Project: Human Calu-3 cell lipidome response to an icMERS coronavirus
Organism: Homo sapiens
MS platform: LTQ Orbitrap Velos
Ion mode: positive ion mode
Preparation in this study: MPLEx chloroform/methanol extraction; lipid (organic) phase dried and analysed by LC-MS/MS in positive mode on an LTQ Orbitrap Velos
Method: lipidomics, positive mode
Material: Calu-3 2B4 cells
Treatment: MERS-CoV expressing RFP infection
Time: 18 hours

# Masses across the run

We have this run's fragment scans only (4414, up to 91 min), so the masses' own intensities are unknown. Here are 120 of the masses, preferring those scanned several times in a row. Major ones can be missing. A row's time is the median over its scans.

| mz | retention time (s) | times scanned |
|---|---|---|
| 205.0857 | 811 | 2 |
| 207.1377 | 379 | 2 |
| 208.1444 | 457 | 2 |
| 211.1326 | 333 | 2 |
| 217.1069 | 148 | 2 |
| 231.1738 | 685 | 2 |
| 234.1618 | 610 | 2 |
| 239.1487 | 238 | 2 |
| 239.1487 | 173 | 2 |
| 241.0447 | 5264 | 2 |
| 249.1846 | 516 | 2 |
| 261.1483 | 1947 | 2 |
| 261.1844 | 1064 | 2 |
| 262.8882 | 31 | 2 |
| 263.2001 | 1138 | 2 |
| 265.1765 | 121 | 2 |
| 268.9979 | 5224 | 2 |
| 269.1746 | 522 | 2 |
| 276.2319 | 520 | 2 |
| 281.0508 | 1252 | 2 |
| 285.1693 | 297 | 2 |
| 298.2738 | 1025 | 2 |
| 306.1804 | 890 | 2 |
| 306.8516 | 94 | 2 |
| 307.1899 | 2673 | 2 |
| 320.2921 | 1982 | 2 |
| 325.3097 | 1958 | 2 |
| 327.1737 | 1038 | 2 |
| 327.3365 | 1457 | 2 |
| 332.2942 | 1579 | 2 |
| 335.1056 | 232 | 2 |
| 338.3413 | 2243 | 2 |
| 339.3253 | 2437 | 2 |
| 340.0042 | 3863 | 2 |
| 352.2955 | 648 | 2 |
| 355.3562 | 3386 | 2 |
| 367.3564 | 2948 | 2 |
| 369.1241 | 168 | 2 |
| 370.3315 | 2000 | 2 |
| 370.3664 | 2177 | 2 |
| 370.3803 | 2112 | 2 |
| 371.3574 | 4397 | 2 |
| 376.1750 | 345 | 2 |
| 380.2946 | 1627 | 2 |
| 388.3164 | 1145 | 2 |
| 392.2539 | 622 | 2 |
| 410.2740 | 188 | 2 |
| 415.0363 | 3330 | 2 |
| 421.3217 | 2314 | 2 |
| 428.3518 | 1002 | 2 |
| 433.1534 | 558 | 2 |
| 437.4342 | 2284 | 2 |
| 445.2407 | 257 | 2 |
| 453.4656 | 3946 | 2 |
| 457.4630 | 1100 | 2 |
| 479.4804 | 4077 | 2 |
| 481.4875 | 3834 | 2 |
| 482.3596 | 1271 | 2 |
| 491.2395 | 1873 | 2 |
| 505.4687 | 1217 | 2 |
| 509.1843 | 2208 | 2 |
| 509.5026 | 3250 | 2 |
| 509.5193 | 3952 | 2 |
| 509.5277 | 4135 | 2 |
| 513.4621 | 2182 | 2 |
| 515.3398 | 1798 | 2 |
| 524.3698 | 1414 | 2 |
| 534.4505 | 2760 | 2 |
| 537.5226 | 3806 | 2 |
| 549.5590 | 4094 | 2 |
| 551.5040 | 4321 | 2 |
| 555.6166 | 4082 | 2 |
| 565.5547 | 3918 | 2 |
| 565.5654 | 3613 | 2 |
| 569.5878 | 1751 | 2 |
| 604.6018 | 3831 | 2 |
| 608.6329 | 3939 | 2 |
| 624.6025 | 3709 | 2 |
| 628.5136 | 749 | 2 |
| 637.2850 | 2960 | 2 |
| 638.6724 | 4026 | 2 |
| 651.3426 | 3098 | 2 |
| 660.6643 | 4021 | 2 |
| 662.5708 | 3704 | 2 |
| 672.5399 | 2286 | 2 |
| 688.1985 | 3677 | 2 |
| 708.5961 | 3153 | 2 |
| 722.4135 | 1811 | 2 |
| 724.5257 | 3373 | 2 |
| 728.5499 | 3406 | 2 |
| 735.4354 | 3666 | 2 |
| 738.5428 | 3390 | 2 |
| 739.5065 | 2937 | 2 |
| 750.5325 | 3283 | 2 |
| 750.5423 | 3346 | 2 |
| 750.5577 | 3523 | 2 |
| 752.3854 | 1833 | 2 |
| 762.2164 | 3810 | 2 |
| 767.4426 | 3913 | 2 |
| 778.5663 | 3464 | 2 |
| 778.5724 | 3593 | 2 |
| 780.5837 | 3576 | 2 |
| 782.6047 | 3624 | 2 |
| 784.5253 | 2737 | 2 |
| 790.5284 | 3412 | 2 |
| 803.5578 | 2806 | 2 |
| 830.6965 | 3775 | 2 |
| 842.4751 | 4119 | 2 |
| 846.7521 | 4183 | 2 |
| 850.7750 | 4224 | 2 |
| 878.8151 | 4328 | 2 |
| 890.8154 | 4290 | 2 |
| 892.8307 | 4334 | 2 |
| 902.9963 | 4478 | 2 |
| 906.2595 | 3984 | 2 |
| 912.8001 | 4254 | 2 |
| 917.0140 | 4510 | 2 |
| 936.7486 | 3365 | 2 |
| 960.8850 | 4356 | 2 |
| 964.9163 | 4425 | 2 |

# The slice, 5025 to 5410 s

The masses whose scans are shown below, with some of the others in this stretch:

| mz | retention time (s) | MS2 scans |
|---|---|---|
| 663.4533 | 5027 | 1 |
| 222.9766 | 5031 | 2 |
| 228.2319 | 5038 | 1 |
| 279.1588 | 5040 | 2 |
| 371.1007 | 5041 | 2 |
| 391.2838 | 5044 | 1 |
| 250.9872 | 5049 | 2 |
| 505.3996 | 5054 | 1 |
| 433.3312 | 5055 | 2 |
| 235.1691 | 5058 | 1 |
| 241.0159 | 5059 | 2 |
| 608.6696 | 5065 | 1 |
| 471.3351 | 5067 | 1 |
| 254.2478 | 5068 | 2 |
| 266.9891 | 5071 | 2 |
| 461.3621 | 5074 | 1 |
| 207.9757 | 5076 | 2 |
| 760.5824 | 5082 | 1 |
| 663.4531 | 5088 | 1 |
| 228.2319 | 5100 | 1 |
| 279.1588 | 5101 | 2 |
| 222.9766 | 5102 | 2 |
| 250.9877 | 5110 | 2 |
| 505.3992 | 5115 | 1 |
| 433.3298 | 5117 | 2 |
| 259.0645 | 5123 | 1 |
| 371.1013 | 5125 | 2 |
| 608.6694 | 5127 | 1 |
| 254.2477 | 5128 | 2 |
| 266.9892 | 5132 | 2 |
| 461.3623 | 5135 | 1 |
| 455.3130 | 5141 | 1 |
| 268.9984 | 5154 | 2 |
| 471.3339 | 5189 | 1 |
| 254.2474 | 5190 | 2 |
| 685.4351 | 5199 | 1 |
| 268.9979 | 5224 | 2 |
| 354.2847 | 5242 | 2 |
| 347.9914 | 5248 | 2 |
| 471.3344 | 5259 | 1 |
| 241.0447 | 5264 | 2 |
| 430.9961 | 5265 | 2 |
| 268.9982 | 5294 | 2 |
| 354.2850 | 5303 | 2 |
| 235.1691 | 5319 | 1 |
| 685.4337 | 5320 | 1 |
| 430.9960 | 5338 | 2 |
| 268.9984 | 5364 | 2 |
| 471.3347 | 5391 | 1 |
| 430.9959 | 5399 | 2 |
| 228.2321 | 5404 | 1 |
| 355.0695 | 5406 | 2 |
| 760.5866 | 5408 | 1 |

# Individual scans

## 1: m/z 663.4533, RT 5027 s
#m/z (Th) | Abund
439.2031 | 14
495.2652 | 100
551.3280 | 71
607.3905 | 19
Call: [M+H]+ of C42H63O4P; best candidate, uncertain: Tris(2,4-di-tert-butylphenyl)phosphate, CC(C)(C)c1ccc(OP(=O)(Oc2ccc(C(C)(C)C)cc2C(C)(C)C)Oc2ccc(C(C)(C)C)cc2C(C)(C)C)c(C(C)(C)C)c1. (p = 0.54). Likely class: Organic phosphoric acids and derivatives.
Candidates for C42H63O4P [M+H]+, with the chance of each:
  Tris(2,4-di-tert-butylphenyl)phosphate, CC(C)(C)c1ccc(OP(=O)(Oc2ccc(C(C)(C)C)cc2C(C)(C)C)Oc2ccc(C(C)(C)C)cc2C(C)(C)C)c(C(C)(C)C)c1 (0.54)
  tris(3,5-ditert-butylphenyl) phosphate, CC(C)(C)c1cc(OP(=O)(Oc2cc(C(C)(C)C)cc(C(C)(C)C)c2)Oc2cc(C(C)(C)C)cc(C(C)(C)C)c2)cc(C(C)(C)C)c1 (0.04)
  something else (0.42)
Annotated peaks:
  607.3905: C38H56O4P+
  551.3280: C34H48O4P+
  495.2652: C30H40O4P+
  439.2031: C26H32O4P+

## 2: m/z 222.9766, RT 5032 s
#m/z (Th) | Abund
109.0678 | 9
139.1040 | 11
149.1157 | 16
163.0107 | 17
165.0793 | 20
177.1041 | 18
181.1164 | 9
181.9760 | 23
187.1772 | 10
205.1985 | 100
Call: Reads as inorganic or metal-containing ion. This scan alone may not settle the call. (p = 0.78)

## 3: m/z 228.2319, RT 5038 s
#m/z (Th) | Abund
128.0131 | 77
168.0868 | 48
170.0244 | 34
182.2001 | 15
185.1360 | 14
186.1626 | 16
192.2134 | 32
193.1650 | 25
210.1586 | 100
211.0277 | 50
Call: Best ion formula, uncertain: C14H30NO+. This scan alone may not settle the call. Much of the strong signal is not assigned to this ion.

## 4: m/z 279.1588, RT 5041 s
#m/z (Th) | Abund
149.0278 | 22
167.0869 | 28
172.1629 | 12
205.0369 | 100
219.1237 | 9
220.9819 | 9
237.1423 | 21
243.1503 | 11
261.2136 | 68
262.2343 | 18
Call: Composition C16H23O4+; not identified further. This scan alone may not settle the call. Much of the strong signal is not assigned to this ion.

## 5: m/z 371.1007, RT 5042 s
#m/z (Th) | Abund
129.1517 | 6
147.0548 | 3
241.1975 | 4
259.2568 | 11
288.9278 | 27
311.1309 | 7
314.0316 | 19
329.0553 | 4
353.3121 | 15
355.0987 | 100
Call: Reads as siloxane background ion. This scan alone may not settle the call. (p = 0.93)

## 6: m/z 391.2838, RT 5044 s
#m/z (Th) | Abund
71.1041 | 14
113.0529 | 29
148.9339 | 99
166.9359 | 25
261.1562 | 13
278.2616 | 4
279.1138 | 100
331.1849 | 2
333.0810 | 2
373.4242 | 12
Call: Best ion formula, uncertain: C24H39O4+. This scan alone may not settle the call. Much of the strong signal is not assigned to this ion.

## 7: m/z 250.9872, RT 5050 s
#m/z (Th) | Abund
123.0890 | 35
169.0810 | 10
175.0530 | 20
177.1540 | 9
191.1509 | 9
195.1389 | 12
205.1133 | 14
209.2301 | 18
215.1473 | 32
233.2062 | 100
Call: Reads as inorganic or metal-containing ion. This scan alone may not settle the call. (p = 0.78)

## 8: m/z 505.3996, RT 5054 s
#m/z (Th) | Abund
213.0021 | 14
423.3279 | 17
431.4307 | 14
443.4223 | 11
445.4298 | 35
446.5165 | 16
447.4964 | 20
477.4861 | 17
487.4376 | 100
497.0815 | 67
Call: Best ion formula, uncertain: C30H53N2O4+. This scan alone may not settle the call. Much of the strong signal is not assigned to this ion.

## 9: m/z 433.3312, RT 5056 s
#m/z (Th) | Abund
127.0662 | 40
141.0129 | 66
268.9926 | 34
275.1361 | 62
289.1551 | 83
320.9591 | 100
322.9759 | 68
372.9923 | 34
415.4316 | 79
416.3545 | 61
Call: Best ion formula, uncertain: C27H45O4+. This scan alone may not settle the call. Much of the strong signal is not assigned to this ion.

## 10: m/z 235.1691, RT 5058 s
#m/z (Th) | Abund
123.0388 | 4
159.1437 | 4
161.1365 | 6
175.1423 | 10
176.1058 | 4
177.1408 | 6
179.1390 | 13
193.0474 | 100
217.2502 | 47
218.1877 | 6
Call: Best ion formula, uncertain: C15H23O2+. This scan alone may not settle the call. Much of the strong signal is not assigned to this ion.

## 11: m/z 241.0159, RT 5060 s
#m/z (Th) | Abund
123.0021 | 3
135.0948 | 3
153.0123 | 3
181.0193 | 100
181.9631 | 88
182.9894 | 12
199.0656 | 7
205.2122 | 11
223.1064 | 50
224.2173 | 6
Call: Reads as inorganic or metal-containing ion. This scan alone may not settle the call. (p = 0.78)

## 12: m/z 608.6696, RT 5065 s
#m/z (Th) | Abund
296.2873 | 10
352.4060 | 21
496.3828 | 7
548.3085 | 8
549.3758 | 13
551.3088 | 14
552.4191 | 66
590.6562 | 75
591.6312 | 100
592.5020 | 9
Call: Best ion formula, uncertain: C41H86NO+.

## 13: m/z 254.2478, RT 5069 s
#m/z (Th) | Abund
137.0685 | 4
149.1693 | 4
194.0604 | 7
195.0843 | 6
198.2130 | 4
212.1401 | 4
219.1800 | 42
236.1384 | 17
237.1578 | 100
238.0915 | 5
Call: Composition C16H32NO+; not identified further. This scan alone may not settle the call. Much of the strong signal is not assigned to this ion.

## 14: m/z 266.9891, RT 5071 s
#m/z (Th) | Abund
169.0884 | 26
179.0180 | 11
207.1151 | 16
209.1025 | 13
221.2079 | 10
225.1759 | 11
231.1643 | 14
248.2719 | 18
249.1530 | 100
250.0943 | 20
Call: Reads as inorganic or metal-containing ion. This scan alone may not settle the call. (p = 0.78)

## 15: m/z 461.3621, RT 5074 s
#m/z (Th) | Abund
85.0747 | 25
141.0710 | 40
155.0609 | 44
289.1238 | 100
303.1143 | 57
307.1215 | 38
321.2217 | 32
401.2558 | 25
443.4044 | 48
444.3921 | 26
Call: Best ion formula, uncertain: C29H49O4+. This scan alone may not settle the call. Much of the strong signal is not assigned to this ion.

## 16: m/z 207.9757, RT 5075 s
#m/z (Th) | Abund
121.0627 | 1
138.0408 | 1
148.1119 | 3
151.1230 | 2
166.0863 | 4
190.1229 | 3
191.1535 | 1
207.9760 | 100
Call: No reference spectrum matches. Formula: undetermined.

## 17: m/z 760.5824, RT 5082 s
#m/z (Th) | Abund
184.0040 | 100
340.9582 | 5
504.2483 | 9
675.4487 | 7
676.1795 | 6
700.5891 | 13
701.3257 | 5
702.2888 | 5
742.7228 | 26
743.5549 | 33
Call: Best ion formula, uncertain: C42H83NO8P+. This scan alone may not settle the call.

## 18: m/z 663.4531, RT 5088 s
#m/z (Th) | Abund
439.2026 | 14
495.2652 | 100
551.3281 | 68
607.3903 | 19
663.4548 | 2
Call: [M+H]+ of C42H63O4P; best candidate, uncertain: Tris(2,4-di-tert-butylphenyl)phosphate, CC(C)(C)c1ccc(OP(=O)(Oc2ccc(C(C)(C)C)cc2C(C)(C)C)Oc2ccc(C(C)(C)C)cc2C(C)(C)C)c(C(C)(C)C)c1. (p = 0.54). Likely class: Organic phosphoric acids and derivatives.
Candidates for C42H63O4P [M+H]+, with the chance of each:
  Tris(2,4-di-tert-butylphenyl)phosphate, CC(C)(C)c1ccc(OP(=O)(Oc2ccc(C(C)(C)C)cc2C(C)(C)C)Oc2ccc(C(C)(C)C)cc2C(C)(C)C)c(C(C)(C)C)c1 (0.54)
  tris(3,5-ditert-butylphenyl) phosphate, CC(C)(C)c1cc(OP(=O)(Oc2cc(C(C)(C)C)cc(C(C)(C)C)c2)Oc2cc(C(C)(C)C)cc(C(C)(C)C)c2)cc(C(C)(C)C)c1 (0.04)
  something else (0.42)
Annotated peaks:
  663.4548: precursor
  607.3903: C38H56O4P+
  551.3281: C34H48O4P+
  495.2652: C30H40O4P+
  439.2026: C26H32O4P+

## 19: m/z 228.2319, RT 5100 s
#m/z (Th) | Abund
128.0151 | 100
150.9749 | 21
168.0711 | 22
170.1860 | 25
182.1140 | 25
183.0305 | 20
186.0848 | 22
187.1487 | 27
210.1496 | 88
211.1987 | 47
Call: Best ion formula, uncertain: C14H30NO+. Much of the strong signal is not assigned to this ion.

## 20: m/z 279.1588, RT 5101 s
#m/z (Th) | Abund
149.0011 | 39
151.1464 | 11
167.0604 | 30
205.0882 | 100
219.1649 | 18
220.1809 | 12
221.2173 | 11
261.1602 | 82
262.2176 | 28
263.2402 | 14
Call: Composition C16H23O4+; not identified further. This scan alone may not settle the call. Much of the strong signal is not assigned to this ion.

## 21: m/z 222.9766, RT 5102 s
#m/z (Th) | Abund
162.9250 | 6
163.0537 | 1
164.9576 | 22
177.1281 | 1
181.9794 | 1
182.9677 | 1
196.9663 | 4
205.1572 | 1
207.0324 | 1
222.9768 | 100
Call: Reads as inorganic or metal-containing ion. (p = 0.80)

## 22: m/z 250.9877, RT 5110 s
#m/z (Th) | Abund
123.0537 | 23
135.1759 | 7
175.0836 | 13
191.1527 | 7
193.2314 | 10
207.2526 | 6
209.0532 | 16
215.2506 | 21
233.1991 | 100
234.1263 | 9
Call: Reads as inorganic or metal-containing ion. This scan alone may not settle the call. (p = 0.78)

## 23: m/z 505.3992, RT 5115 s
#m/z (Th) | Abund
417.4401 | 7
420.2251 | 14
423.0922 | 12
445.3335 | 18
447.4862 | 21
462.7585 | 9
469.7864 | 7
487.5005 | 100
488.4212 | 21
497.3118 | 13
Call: Best ion formula, uncertain: C30H53N2O4+. This scan alone may not settle the call.

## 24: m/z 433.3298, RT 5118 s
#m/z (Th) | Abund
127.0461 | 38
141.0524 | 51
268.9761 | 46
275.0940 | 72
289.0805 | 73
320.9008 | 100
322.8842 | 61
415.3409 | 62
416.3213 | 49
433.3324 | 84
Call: Best ion formula, uncertain: C27H45O4+. This scan alone may not settle the call. Much of the strong signal is not assigned to this ion.

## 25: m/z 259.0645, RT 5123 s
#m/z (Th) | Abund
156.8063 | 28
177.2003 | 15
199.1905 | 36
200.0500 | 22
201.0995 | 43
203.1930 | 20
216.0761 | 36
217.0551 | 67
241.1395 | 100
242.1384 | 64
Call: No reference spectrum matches. Formula: undetermined. Neutral losses: C2H2O to 217.0551.

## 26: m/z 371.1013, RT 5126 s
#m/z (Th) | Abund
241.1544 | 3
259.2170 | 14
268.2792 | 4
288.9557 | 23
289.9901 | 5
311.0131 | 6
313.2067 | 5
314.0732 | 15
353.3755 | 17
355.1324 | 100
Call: Reads as siloxane background ion. This scan alone may not settle the call. (p = 0.93)

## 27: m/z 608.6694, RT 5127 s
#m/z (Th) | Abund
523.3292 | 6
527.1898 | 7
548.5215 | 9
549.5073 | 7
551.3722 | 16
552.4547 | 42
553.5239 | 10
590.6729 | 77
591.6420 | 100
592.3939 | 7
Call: Best ion formula, uncertain: C41H86NO+.

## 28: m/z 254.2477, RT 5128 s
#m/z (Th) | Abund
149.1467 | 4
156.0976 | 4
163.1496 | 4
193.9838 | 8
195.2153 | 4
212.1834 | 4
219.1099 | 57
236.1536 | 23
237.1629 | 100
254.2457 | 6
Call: Best ion formula, uncertain: C16H32NO+. This scan alone may not settle the call. Much of the strong signal is not assigned to this ion.

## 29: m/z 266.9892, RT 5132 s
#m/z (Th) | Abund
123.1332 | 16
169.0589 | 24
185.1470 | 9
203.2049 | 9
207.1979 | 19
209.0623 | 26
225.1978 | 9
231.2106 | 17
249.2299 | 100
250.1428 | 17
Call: Reads as inorganic or metal-containing ion. This scan alone may not settle the call. (p = 0.78)

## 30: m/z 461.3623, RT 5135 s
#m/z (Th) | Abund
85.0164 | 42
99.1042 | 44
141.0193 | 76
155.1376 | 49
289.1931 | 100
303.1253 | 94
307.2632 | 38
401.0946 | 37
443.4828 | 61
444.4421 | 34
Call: Best ion formula, uncertain: C29H49O4+. This scan alone may not settle the call. Much of the strong signal is not assigned to this ion.

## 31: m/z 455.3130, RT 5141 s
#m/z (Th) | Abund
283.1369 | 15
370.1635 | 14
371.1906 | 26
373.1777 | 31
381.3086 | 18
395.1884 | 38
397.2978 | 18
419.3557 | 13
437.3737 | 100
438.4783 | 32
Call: Best ion formula, uncertain: C27H44NaO4+. This ion alone may not settle the call.

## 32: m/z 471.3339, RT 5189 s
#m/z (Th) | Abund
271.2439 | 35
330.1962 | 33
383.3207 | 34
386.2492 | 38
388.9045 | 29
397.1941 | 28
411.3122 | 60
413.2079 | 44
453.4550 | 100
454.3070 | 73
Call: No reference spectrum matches. Formula: undetermined. Neutral losses: NH3 to 454.3070, C2H4O2 to 411.3122.

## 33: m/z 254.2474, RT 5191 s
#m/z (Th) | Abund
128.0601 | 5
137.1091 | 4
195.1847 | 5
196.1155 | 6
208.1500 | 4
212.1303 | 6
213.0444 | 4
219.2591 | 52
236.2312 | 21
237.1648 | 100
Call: Composition C16H32NO+; not identified further. This scan alone may not settle the call. Much of the strong signal is not assigned to this ion.

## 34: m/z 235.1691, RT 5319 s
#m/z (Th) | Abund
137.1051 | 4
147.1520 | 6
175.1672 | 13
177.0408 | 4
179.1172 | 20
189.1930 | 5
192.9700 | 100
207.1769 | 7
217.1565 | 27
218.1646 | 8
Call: Best ion formula, uncertain: C15H23O2+. Much of the strong signal is not assigned to this ion.

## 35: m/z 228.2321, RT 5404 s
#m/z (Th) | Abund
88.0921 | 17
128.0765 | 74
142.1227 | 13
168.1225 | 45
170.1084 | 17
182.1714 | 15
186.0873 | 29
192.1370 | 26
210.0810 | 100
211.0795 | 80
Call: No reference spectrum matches. Formula: undetermined. By mass alone: 142.1227 C8H16NO+.

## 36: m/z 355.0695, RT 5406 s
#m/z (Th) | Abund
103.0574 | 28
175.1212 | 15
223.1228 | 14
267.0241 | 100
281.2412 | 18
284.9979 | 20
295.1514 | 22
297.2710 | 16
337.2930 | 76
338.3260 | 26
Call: Reads as siloxane background ion. This scan alone may not settle the call. (p = 0.93)

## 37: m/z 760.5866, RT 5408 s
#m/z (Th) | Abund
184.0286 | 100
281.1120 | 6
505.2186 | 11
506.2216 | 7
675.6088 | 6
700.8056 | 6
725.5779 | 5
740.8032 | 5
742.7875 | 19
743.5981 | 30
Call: Best ion formula, uncertain: C42H83NO8P+. This scan alone may not settle the call. (p = 0.61).
Annotated peaks:
  184.0286: C8H9O3P+•

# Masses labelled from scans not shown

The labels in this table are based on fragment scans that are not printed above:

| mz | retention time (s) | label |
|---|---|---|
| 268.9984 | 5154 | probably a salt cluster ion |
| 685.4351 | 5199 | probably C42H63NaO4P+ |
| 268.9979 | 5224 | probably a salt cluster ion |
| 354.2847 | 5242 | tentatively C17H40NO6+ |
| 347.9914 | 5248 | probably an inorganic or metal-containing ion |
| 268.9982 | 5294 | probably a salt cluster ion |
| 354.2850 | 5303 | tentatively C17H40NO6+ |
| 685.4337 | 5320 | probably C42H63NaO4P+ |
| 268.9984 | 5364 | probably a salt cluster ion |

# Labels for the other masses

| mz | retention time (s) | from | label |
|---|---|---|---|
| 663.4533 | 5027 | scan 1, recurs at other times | tentatively Tris(2,4-di-tert-butylphenyl)phosphate, C42H63O4P [M+H]+, usually a lab contaminant (perhaps background, or a peak's tail) |
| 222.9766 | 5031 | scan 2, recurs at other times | probably an inorganic or metal-containing ion (perhaps background, or a peak's tail) |
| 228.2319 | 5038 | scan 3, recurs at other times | tentatively C14H30NO+ (the spectrum may be mixed) (perhaps background, or a peak's tail) |
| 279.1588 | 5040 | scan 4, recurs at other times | probably C16H23O4+ (the spectrum may be mixed) (perhaps background, or a peak's tail) |
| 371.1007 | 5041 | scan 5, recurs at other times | probably a siloxane background ion (perhaps background, or a peak's tail) |
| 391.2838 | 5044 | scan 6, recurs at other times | tentatively C24H39O4+ (the spectrum may be mixed) (perhaps background, or a peak's tail) |
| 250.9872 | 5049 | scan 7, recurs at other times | probably an inorganic or metal-containing ion (perhaps background, or a peak's tail) |
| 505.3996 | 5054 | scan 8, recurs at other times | tentatively C30H53N2O4+ (the spectrum may be mixed) (perhaps background, or a peak's tail) |
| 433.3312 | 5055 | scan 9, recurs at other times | tentatively C27H45O4+ (the spectrum may be mixed) (perhaps background, or a peak's tail) |
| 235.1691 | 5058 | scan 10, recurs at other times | tentatively C15H23O2+ (the spectrum may be mixed) (perhaps background, or a peak's tail) |
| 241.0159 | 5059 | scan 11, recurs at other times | probably an inorganic or metal-containing ion (perhaps background, or a peak's tail) |
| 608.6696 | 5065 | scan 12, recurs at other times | tentatively C41H86NO+ (perhaps background, or a peak's tail) |
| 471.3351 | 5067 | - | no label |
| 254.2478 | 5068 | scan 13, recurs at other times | probably C16H32NO+ (the spectrum may be mixed) (perhaps background, or a peak's tail) |
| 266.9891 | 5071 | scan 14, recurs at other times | probably an inorganic or metal-containing ion (perhaps background, or a peak's tail) |
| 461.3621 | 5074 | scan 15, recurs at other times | tentatively C29H49O4+ (the spectrum may be mixed) (perhaps background, or a peak's tail) |
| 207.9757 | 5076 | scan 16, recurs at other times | no label (perhaps background, or a peak's tail) |
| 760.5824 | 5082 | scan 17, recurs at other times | tentatively C42H83NO8P+ (perhaps background, or a peak's tail) |
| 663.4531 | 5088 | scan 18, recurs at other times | tentatively Tris(2,4-di-tert-butylphenyl)phosphate, C42H63O4P [M+H]+, usually a lab contaminant (perhaps background, or a peak's tail) |
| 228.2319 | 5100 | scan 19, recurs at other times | tentatively C14H30NO+ (the spectrum may be mixed) (perhaps background, or a peak's tail) |
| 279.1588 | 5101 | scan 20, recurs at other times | probably C16H23O4+ (the spectrum may be mixed) (perhaps background, or a peak's tail) |
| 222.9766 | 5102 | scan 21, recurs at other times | probably an inorganic or metal-containing ion (perhaps background, or a peak's tail) |
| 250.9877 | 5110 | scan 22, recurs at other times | probably an inorganic or metal-containing ion (perhaps background, or a peak's tail) |
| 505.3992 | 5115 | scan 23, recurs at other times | tentatively C30H53N2O4+ (perhaps background, or a peak's tail) |
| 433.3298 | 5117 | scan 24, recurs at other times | tentatively C27H45O4+ (the spectrum may be mixed) (perhaps background, or a peak's tail) |
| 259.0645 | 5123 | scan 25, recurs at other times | no label (perhaps background, or a peak's tail) |
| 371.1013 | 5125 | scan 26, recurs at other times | probably a siloxane background ion (perhaps background, or a peak's tail) |
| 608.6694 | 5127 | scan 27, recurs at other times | tentatively C41H86NO+ (perhaps background, or a peak's tail) |
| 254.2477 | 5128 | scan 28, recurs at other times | tentatively C16H32NO+ (the spectrum may be mixed) (perhaps background, or a peak's tail) |
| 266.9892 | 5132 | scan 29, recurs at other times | probably an inorganic or metal-containing ion (perhaps background, or a peak's tail) |
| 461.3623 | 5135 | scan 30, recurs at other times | tentatively C29H49O4+ (the spectrum may be mixed) (perhaps background, or a peak's tail) |
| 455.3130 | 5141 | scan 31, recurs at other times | tentatively C27H44NaO4+ (perhaps background, or a peak's tail) |
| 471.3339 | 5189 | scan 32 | no label |
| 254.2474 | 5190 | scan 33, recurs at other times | probably C16H32NO+ (the spectrum may be mixed) (perhaps background, or a peak's tail) |
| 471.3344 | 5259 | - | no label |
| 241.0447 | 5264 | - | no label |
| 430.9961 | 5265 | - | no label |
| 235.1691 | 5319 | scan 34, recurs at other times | tentatively C15H23O2+ (the spectrum may be mixed) (perhaps background, or a peak's tail) |
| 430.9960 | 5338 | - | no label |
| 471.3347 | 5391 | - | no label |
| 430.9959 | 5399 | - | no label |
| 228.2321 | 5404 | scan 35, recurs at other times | no label (perhaps background, or a peak's tail) |
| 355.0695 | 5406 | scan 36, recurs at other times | probably a siloxane background ion (perhaps background, or a peak's tail) |
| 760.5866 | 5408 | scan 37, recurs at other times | tentatively C42H83NO8P+ (perhaps background, or a peak's tail) |